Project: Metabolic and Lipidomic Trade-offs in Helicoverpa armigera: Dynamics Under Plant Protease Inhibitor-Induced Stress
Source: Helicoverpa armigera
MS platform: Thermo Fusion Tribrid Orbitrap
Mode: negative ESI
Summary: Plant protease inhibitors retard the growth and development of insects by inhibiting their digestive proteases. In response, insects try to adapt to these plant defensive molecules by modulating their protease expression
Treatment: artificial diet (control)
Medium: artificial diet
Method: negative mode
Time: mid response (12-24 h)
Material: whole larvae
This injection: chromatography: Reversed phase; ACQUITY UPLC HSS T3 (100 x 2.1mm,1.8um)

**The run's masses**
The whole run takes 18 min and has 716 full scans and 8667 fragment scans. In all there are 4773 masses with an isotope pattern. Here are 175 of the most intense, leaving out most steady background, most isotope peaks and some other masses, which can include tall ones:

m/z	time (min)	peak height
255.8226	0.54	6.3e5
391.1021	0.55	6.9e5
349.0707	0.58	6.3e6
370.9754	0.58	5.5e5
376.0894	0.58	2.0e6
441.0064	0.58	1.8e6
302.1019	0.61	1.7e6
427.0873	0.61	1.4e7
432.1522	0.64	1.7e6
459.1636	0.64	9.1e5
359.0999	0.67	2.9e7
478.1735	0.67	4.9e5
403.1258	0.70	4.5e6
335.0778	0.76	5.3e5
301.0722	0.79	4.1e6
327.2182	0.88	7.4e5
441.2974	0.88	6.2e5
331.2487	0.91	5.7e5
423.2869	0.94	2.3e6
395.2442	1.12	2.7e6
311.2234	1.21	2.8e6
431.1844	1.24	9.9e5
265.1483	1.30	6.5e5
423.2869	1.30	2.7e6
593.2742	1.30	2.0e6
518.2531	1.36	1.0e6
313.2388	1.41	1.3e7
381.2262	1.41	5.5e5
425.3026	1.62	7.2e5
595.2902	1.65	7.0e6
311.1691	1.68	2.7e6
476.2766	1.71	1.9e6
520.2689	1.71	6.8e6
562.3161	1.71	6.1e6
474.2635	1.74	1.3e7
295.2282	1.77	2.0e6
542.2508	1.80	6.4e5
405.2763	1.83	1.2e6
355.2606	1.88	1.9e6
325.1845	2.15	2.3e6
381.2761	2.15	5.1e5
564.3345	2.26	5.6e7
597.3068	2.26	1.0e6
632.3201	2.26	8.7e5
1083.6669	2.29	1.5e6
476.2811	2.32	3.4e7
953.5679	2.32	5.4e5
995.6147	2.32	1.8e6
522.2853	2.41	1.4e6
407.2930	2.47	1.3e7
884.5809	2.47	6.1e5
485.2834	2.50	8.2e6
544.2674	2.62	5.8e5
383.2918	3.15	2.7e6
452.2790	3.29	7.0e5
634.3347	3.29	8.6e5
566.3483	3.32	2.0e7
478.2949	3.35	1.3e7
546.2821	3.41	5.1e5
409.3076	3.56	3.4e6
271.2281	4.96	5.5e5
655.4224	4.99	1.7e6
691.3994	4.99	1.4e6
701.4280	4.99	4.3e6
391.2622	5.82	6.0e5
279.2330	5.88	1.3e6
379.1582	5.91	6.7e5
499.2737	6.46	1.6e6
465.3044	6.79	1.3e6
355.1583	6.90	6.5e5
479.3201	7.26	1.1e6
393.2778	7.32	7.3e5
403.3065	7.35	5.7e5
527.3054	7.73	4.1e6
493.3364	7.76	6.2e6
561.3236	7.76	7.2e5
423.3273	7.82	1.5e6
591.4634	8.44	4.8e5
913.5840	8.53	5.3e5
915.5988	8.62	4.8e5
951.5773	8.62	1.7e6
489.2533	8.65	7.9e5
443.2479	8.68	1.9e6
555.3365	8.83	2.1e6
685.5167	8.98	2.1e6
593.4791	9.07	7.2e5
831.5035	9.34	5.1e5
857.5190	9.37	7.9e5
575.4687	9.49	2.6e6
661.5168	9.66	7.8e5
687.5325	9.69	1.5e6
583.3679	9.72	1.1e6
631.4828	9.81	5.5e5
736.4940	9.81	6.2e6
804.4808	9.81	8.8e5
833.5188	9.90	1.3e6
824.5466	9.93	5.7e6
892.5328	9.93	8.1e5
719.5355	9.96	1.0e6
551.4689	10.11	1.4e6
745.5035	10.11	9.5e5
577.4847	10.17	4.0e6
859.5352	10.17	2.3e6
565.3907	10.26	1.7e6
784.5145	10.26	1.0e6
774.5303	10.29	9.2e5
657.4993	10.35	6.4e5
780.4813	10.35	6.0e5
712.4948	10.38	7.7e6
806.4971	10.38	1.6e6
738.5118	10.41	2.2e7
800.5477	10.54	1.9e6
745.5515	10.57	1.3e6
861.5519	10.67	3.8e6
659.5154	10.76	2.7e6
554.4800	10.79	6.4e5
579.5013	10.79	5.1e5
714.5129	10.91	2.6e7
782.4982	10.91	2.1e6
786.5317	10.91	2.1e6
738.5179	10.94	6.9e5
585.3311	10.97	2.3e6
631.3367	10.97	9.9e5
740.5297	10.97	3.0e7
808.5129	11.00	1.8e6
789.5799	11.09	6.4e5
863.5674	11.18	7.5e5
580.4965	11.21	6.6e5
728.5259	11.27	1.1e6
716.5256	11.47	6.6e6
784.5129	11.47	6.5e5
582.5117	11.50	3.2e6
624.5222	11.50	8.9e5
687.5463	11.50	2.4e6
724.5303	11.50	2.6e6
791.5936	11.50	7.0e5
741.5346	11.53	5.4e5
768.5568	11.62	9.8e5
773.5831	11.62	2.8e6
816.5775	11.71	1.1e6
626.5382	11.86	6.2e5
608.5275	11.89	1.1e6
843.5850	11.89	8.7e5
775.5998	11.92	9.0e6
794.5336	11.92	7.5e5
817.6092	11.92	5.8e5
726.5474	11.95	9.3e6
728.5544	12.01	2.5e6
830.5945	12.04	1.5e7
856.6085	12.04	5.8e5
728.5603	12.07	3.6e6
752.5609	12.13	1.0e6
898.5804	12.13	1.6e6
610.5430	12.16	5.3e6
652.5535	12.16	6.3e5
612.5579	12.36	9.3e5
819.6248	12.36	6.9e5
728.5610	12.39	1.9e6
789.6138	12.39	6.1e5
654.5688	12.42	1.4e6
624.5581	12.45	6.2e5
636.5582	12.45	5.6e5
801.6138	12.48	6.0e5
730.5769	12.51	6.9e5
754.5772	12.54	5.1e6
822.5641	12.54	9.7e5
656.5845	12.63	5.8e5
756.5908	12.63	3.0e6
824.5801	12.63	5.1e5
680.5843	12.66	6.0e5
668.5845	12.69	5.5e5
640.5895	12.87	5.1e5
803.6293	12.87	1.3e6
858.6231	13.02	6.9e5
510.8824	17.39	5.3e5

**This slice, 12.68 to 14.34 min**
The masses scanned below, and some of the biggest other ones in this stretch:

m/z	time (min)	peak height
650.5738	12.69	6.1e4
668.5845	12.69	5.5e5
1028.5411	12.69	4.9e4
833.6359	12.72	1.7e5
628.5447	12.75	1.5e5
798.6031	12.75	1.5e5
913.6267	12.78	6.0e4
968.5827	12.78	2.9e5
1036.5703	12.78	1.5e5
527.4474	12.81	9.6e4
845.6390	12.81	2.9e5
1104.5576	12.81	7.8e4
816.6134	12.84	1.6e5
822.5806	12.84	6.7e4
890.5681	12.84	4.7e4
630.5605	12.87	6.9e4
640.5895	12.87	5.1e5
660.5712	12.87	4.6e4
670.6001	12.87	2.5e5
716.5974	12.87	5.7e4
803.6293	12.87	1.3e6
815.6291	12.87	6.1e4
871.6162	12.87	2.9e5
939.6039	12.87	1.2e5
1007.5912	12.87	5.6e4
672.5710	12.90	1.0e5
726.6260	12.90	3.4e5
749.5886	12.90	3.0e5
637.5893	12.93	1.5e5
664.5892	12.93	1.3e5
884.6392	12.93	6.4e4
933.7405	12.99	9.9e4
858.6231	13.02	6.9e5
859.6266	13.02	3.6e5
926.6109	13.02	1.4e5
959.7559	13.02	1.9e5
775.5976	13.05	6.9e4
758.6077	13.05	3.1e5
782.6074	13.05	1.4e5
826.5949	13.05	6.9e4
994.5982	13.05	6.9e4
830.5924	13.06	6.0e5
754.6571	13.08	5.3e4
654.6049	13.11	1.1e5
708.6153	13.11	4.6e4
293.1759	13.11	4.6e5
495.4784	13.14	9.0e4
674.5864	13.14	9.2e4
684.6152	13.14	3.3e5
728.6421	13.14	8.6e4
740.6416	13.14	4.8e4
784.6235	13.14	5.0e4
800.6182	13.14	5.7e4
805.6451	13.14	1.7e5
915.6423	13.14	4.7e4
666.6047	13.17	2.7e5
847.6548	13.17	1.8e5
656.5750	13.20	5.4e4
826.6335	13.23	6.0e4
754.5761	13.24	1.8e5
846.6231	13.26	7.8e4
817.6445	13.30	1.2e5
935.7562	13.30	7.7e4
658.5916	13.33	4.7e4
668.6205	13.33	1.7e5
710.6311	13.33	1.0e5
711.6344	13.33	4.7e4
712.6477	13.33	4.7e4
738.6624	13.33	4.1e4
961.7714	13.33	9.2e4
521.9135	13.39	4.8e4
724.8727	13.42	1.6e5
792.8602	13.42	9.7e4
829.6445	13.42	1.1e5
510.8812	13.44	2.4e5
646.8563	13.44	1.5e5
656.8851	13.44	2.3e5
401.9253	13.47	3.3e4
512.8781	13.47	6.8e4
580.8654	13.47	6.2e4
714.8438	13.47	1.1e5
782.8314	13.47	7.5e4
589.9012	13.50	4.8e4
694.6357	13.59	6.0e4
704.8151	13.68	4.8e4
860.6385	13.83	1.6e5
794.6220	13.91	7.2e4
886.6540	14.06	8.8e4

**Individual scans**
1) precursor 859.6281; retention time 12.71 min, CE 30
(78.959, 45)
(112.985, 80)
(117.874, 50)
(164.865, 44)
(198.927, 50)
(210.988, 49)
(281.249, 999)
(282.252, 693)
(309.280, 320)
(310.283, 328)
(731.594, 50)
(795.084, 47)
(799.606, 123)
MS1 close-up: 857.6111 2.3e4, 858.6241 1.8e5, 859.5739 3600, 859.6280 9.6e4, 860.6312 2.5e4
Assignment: Lipid PC 38:2 (C46H88NO8P, [M+HCOO]-); chains and positions are not fixed. The selected precursor is its M+1 isotope peak. Estimated probability 0.91.

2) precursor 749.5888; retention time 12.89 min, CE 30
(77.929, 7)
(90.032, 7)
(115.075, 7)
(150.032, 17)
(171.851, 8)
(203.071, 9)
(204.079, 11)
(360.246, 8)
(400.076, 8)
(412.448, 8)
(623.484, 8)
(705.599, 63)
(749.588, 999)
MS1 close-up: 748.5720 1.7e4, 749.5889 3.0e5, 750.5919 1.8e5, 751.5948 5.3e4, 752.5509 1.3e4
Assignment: Likely formula C52H78O3 ([M-H]-, ion C52H77O3-). Estimated probability 0.93. Likely class: Prenol lipids.
Peak formulas, by exact mass:
  150.032 C8H6O3-•
  203.071 C12H11O3-
  204.079 C12H12O3-•
  360.246 C26H32O-•
  623.484 C44H63O2-
  705.599 C51H77O- loss of CO2
  749.588 C52H77O3- precursor
Structure candidates for C52H78O3 [M-H]-, most likely first:
  4-hydroxy-3-all-trans-nonaprenylbenzoic acid, CC(C)=CCCC(C)=CCCC(C)=CCCC(C)=CCCC(C)=CCCC(C)=CCCC(C)=CCCC(C)=CCCC(C)=CCc1cc(C(=O)O)ccc1O: 46%
  other: 54%

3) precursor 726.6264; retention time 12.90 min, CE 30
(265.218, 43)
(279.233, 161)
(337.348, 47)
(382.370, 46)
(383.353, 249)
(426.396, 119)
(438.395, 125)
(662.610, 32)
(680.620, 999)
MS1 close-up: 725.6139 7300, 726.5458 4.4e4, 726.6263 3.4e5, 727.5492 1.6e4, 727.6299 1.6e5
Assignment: Ion formula C43H84NO7-; adduct and structure open. Estimated probability 1.00. Likely class: Sphingolipids.
Peak formulas, by exact mass:
  265.218 C17H29O2-
  279.233 C18H31O2-
  337.348 C23H45O-
  382.370 C24H48NO2-
  383.353 C24H47O3-
  426.396 C26H52NO3-
  438.395 C27H52NO3-
  680.620 C42H82NO5- loss of CH2O2

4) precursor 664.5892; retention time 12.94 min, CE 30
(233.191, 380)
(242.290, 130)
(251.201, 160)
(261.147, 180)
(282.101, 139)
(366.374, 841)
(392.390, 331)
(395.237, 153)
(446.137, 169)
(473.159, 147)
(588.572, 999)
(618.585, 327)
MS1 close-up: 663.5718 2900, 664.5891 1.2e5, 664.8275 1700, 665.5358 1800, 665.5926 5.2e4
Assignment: Ion formula C41H78NO5-; adduct and structure open. Estimated probability 0.99.
Peak formulas, by exact mass:
  233.191 C16H25O-
  251.201 C16H27O2-
  366.374 C24H48NO-
  392.390 C26H50NO-
  588.572 C39H74NO2- loss of C2H4O3
  618.585 C40H76NO3- loss of CH2O2

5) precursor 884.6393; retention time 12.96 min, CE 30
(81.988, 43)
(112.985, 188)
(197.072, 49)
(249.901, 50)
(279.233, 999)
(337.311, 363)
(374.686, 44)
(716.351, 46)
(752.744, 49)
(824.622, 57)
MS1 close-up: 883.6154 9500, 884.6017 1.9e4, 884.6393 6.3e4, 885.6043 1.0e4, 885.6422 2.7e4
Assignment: Level 3: PC 18:2_22:1 | C48H90NO8P | [M+HCOO]-.
Peak formulas, by exact mass:
  279.233 C18H31O2-
  337.311 C22H41O2-

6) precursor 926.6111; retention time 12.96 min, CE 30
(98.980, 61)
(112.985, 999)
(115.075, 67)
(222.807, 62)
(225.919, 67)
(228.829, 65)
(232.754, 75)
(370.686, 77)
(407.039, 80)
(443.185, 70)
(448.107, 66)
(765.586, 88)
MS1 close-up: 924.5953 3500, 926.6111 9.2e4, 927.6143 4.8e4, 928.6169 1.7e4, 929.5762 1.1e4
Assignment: Ion formula C48H90NNaO12P-; adduct and structure open. This ion alone may not settle the call. Estimated probability 0.97.
Peak formulas, by exact mass:
  112.985 C2H2NaO4-

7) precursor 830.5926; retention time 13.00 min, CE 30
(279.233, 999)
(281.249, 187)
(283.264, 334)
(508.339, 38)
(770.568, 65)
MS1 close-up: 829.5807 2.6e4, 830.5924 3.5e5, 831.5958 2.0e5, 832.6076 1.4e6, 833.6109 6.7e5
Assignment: Fragments are those of a phosphatidylcholine. Mass fits PC 36:2, C44H84NO8P, as [M+HCOO]-. Sum composition; the individual chains are not resolved.
Peak formulas, by exact mass:
  279.233 C18H31O2-
  281.249 C18H33O2-
  283.264 C18H35O2-
  770.568 C43H81NO8P- loss of C2H4O2

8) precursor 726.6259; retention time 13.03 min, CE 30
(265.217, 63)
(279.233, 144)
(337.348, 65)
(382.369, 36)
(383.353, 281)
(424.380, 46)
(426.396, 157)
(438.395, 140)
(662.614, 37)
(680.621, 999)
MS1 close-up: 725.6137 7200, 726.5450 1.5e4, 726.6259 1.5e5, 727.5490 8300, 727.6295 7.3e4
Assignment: Ion formula C43H84NO7-; adduct and structure open. Estimated probability 1.00. Likely class: Sphingolipids.
Peak formulas, by exact mass:
  265.217 C17H29O2-
  279.233 C18H31O2-
  337.348 C23H45O-
  383.353 C24H47O3-
  424.380 C26H50NO3-
  426.396 C26H52NO3-
  438.395 C27H52NO3-
  680.621 C42H82NO5- loss of CH2O2

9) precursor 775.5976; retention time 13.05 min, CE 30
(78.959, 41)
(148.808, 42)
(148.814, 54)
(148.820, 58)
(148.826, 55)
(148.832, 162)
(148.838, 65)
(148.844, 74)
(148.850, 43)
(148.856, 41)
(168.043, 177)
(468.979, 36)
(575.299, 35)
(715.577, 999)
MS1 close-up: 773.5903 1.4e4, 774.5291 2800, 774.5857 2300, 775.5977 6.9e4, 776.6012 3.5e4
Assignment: sphingomyelin; SM 36:1;O2; C41H83N2O6P; [M+HCOO]-. Only the total of carbons and double bonds is known.
Peak formulas, by exact mass:
  78.959 O3P-
  168.043 C4H11NO4P-
  715.577 C40H80N2O6P- loss of C2H4O2

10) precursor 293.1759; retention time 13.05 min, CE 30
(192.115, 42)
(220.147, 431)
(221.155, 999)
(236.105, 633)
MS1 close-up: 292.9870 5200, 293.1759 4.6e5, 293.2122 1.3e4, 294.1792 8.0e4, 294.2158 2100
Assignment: Level 4: C17H25O4-.
Peak formulas, by exact mass:
  220.147 C14H20O2-•
  221.155 C14H21O2- loss of C3H4O2
  236.105 C13H16O4-•

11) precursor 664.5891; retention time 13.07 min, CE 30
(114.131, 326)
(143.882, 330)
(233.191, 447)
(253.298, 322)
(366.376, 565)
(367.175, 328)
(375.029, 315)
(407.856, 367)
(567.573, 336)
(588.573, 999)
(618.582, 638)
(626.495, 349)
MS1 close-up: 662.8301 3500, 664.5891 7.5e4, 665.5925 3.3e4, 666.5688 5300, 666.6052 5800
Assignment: Ion formula C41H78NO5-; adduct and structure open. Estimated probability 0.95.
Peak formulas, by exact mass:
  233.191 C16H25O-
  366.376 C24H48NO-
  567.573 C37H75O3- loss of C4H3NO2
  588.573 C39H74NO2- loss of C2H4O3
  618.582 C40H76NO3- loss of CH2O2

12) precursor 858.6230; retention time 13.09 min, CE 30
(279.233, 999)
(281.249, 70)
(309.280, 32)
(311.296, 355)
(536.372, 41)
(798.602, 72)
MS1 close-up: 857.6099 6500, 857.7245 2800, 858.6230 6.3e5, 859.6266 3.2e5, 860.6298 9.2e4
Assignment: The fragments point to phosphatidylcholine: PC 18:2_20:0, C46H88NO8P, [M+HCOO]-.
Peak formulas, by exact mass:
  279.233 C18H31O2-
  281.249 C18H33O2-
  311.296 C20H39O2-
  536.372 C27H55NO7P-
  798.602 C45H85NO8P- loss of C2H4O2

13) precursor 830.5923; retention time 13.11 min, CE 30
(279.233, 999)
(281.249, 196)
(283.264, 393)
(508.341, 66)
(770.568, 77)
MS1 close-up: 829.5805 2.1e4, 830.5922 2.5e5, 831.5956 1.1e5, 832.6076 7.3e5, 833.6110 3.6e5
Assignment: phosphatidylcholine; PC 36:2; C44H84NO8P; [M+HCOO]-. Sum composition; the individual chains are not resolved.
Peak formulas, by exact mass:
  279.233 C18H31O2-
  281.249 C18H33O2-
  283.264 C18H35O2-
  508.341 C25H51NO7P-
  770.568 C43H81NO8P- loss of C2H4O2

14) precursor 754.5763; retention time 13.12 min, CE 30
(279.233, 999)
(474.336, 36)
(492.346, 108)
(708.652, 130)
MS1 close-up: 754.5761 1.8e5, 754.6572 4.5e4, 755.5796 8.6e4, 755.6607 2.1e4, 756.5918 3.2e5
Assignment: Lipid PE O-38:3 (C43H82NO7P, [M-H]-); chains and positions are not fixed. Estimated probability 0.91.
Peak formulas, by exact mass:
  279.233 C18H31O2-
  492.346 C25H51NO6P-

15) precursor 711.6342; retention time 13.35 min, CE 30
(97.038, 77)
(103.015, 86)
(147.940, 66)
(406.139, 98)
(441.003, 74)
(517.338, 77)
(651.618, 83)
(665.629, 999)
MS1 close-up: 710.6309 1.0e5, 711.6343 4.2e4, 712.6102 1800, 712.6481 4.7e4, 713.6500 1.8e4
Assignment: Ion formula probably C43H84NO6-. Estimated probability 0.87. Likely class: Sphingolipids. The selected precursor is its M+1 isotope peak.

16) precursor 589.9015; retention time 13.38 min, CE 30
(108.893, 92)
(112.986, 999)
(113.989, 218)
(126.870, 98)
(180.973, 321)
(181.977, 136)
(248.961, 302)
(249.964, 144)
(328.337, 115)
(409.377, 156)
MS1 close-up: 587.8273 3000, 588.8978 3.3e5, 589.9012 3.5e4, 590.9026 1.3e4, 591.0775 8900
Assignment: Likely inorganic or metal-containing ion. Estimated probability 0.80.

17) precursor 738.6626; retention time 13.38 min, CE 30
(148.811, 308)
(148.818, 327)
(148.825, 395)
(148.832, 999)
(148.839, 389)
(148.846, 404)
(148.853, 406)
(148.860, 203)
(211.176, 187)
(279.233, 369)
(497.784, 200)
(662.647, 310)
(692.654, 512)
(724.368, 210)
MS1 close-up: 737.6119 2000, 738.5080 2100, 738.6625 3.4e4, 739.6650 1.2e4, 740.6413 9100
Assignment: Ion formula probably C45H88NO6-. Much of the strong signal is not assigned to this ion.

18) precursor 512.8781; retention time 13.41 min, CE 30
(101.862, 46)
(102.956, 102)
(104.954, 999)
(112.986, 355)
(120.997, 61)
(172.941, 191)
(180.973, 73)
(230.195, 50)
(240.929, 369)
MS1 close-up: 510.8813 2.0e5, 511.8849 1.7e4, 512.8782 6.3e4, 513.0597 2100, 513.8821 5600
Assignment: Likely inorganic or metal-containing ion. Estimated probability 0.80.

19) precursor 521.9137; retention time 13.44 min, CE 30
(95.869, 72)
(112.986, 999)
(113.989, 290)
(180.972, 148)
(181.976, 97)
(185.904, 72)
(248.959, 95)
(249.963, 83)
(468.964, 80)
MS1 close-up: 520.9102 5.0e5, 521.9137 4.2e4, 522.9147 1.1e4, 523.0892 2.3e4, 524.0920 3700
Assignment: Likely inorganic or metal-containing ion. Estimated probability 0.80.

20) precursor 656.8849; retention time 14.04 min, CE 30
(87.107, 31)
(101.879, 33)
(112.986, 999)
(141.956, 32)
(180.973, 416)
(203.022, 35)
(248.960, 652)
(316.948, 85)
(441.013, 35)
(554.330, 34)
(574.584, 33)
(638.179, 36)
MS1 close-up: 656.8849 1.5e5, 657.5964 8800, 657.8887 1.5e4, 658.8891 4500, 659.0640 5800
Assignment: Likely inorganic or metal-containing ion. Estimated probability 0.80.

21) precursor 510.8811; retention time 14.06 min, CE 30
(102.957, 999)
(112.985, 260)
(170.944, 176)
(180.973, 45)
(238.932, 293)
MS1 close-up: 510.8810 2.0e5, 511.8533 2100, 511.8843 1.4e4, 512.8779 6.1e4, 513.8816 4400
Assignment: Likely inorganic or metal-containing ion. Estimated probability 0.80.

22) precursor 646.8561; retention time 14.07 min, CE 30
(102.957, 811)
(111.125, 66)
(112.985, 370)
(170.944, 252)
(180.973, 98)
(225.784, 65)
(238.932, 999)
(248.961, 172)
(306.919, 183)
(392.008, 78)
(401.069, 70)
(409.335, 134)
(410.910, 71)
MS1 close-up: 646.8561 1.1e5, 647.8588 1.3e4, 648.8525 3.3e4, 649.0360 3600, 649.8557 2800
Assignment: Likely inorganic or metal-containing ion. Estimated probability 0.80.

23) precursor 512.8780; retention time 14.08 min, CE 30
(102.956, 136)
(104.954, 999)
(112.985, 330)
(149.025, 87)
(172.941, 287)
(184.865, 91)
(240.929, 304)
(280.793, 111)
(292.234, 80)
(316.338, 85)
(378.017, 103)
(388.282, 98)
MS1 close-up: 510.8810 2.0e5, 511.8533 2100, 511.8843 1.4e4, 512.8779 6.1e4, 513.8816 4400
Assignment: Likely inorganic or metal-containing ion. Estimated probability 0.80.

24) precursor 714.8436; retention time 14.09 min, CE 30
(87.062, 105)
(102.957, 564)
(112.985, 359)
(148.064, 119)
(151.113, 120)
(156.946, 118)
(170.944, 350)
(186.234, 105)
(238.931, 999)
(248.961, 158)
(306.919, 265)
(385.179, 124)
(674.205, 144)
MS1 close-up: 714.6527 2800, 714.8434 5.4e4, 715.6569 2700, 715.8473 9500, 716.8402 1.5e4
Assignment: Reads as salt cluster ion (C10H10O20ClNa10-). Estimated probability 0.77.

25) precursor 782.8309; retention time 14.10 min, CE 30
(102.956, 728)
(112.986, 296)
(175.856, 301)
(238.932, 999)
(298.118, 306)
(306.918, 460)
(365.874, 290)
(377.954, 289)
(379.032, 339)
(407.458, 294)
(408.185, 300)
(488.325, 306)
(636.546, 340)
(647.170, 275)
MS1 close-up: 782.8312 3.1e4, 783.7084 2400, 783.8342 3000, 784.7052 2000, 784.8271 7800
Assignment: Reads as salt cluster ion (C11H11O22ClNa11-). A better scan would help confirm this. Estimated probability 0.90.

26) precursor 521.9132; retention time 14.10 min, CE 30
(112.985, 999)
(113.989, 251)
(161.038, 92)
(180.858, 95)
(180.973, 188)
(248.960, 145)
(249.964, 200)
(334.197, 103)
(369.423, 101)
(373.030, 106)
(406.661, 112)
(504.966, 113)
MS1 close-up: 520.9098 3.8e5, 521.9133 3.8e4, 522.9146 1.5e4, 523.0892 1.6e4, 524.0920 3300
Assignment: Likely inorganic or metal-containing ion. Estimated probability 0.80.

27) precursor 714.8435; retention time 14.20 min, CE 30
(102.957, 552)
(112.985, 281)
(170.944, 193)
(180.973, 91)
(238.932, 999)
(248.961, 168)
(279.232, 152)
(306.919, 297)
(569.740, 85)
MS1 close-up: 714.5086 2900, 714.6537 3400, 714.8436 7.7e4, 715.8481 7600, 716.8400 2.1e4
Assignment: Reads as salt cluster ion (C10H10O20ClNa10-). Estimated probability 0.77.

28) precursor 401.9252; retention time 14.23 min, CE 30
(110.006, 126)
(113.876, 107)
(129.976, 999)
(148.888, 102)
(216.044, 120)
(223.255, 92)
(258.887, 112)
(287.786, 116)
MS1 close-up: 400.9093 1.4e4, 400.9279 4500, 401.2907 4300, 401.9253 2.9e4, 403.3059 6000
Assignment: Likely inorganic or metal-containing ion. Estimated probability 0.65.

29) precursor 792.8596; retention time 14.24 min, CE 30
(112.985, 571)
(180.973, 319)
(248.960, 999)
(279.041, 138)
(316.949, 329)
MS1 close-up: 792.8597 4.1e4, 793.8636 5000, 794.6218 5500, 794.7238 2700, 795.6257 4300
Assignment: Reads as salt cluster ion (C12H8O20F6Na9-). Estimated probability 0.64.

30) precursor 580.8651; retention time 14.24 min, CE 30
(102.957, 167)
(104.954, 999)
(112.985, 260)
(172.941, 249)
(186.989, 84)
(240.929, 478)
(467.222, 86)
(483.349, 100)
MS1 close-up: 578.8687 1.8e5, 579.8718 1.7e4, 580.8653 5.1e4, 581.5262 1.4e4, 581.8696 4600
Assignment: Likely inorganic or metal-containing ion. Estimated probability 0.80.

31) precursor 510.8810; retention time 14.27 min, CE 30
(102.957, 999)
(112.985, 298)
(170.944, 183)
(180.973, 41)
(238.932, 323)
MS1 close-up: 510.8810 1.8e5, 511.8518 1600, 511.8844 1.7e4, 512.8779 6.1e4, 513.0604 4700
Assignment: Likely inorganic or metal-containing ion. Estimated probability 0.80.

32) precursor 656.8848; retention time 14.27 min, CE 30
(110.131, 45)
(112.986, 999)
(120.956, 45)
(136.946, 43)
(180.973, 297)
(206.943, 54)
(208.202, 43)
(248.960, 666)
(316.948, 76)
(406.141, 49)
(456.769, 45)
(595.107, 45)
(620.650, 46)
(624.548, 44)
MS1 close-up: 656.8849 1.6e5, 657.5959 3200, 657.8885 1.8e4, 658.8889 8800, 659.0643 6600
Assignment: Likely inorganic or metal-containing ion. Estimated probability 0.80.

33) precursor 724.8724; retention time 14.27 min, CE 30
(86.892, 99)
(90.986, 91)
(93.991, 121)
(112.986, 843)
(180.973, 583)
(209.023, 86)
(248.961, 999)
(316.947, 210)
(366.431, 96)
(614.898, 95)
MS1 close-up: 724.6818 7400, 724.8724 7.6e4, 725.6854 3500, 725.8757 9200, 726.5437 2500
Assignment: Reads as salt cluster ion (C11H7O18F6Na8-). Estimated probability 0.87.

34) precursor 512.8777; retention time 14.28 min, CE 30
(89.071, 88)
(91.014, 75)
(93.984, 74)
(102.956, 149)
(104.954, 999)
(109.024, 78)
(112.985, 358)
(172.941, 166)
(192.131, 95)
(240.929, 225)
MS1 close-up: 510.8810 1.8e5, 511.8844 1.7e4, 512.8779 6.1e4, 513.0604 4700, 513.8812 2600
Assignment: Likely inorganic or metal-containing ion. Estimated probability 0.80.

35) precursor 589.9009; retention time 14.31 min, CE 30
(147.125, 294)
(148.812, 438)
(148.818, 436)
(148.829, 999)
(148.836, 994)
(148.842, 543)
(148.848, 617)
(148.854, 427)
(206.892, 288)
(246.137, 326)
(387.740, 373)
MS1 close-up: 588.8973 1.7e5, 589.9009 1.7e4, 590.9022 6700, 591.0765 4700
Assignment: Likely inorganic or metal-containing ion. Estimated probability 0.65.

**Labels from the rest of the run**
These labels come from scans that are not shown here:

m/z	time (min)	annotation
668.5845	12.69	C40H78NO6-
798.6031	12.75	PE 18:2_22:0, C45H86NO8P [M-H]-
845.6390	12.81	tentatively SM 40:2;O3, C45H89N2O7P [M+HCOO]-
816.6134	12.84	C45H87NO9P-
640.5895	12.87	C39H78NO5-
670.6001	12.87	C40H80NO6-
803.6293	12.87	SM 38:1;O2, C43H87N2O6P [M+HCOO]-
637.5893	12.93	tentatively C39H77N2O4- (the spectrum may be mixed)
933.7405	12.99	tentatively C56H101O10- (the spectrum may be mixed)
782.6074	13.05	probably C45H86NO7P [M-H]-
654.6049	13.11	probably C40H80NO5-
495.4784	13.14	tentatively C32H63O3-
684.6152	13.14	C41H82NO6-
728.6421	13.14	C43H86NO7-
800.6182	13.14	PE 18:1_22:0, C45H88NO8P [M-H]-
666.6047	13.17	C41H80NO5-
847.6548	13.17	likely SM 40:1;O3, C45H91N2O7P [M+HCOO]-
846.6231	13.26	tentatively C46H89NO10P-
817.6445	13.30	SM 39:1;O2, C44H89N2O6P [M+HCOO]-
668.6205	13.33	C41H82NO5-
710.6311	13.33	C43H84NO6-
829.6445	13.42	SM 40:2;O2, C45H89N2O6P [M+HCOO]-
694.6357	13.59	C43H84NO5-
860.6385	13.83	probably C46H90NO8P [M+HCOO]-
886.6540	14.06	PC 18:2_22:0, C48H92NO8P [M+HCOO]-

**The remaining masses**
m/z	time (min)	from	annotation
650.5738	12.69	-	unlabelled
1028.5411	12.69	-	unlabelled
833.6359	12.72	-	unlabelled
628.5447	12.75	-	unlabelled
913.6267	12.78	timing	probably [M+HCOO+HCOONa]- of the molecule that gives 845.6390 (tentatively SM 40:2;O3)
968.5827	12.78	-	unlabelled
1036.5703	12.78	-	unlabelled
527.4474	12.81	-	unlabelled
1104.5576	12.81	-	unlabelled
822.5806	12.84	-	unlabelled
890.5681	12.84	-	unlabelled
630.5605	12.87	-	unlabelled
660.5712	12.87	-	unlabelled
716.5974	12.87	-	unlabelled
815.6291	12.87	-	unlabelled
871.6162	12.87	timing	probably [M+HCOO+HCOONa]- of the molecule that gives 803.6293 (SM 38:1;O2)
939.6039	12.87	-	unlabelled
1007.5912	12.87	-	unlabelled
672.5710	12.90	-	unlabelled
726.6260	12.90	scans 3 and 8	C43H84NO7-
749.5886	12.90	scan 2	probably C52H78O3 [M-H]-
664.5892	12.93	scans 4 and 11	C41H78NO5-
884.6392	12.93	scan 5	PC 18:2_22:1, C48H90NO8P [M+HCOO]-
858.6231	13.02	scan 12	PC 18:2_20:0, C46H88NO8P [M+HCOO]-
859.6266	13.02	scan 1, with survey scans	probably an isotope peak of 858.6231
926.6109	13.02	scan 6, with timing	probably [M+HCOO+HCOONa]- of the molecule that gives 858.6231 (PC 18:2_20:0)
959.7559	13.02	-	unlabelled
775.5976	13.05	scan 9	SM 36:1;O2, C41H83N2O6P [M+HCOO]-
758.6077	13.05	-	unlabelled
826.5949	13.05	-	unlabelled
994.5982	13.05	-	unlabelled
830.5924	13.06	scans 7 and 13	PC 36:2, C44H84NO8P [M+HCOO]-
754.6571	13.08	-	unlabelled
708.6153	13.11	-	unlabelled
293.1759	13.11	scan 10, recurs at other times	C17H25O4- (perhaps background, or a peak's tail)
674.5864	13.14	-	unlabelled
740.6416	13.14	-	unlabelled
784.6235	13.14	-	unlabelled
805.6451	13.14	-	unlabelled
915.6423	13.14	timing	probably [M+HCOO+HCOONa]- of the molecule that gives 847.6548 (likely SM 40:1;O3)
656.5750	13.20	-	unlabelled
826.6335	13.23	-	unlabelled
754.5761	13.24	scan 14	PE O-38:3, C43H82NO7P [M-H]-
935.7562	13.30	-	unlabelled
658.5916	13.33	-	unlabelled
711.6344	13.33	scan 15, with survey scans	probably an isotope peak of 710.6311
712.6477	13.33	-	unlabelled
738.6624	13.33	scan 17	tentatively C45H88NO6- (the spectrum may be mixed)
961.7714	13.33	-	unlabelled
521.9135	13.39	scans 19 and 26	probably an inorganic or metal-containing ion
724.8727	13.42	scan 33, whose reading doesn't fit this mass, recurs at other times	unlabelled (perhaps background, or a peak's tail)
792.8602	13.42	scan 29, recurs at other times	probably a salt cluster ion (perhaps background, or a peak's tail)
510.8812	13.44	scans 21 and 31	probably an inorganic or metal-containing ion
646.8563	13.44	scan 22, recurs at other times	probably an inorganic or metal-containing ion (perhaps background, or a peak's tail)
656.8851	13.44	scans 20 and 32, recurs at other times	probably an inorganic or metal-containing ion (perhaps background, or a peak's tail)
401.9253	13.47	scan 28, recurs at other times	probably an inorganic or metal-containing ion (perhaps background, or a peak's tail)
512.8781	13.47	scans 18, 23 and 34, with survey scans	probably an isotope peak of 510.8812
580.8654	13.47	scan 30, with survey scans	probably an isotope peak of 578.8688
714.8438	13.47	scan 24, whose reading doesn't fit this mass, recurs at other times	unlabelled (perhaps background, or a peak's tail)
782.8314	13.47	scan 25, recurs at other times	probably a salt cluster ion (perhaps background, or a peak's tail)
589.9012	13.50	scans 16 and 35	probably an inorganic or metal-containing ion
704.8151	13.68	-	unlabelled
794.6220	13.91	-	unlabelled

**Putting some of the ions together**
- At 12.81 min, 2 masses probably come from one molecule, tentatively SM 40:2;O3 (C45H89N2O7P): 845.6390 [M+HCOO]- and 913.6267 [M+HCOO+HCOONa]-.
- At 12.87 min, 2 masses probably come from one molecule, SM 38:1;O2 (C43H87N2O6P): 803.6293 [M+HCOO]- and 871.6162 [M+HCOO+HCOONa]-.
- At 13.02 min, 2 masses probably come from one molecule, PC 18:2_20:0 (C46H88NO8P): 858.6231 [M+HCOO]- and 926.6109 [M+HCOO+HCOONa]-.
- At 13.17 min, 2 masses probably come from one molecule, likely SM 40:1;O3 (C45H91N2O7P): 847.6548 [M+HCOO]- and 915.6423 [M+HCOO+HCOONa]-.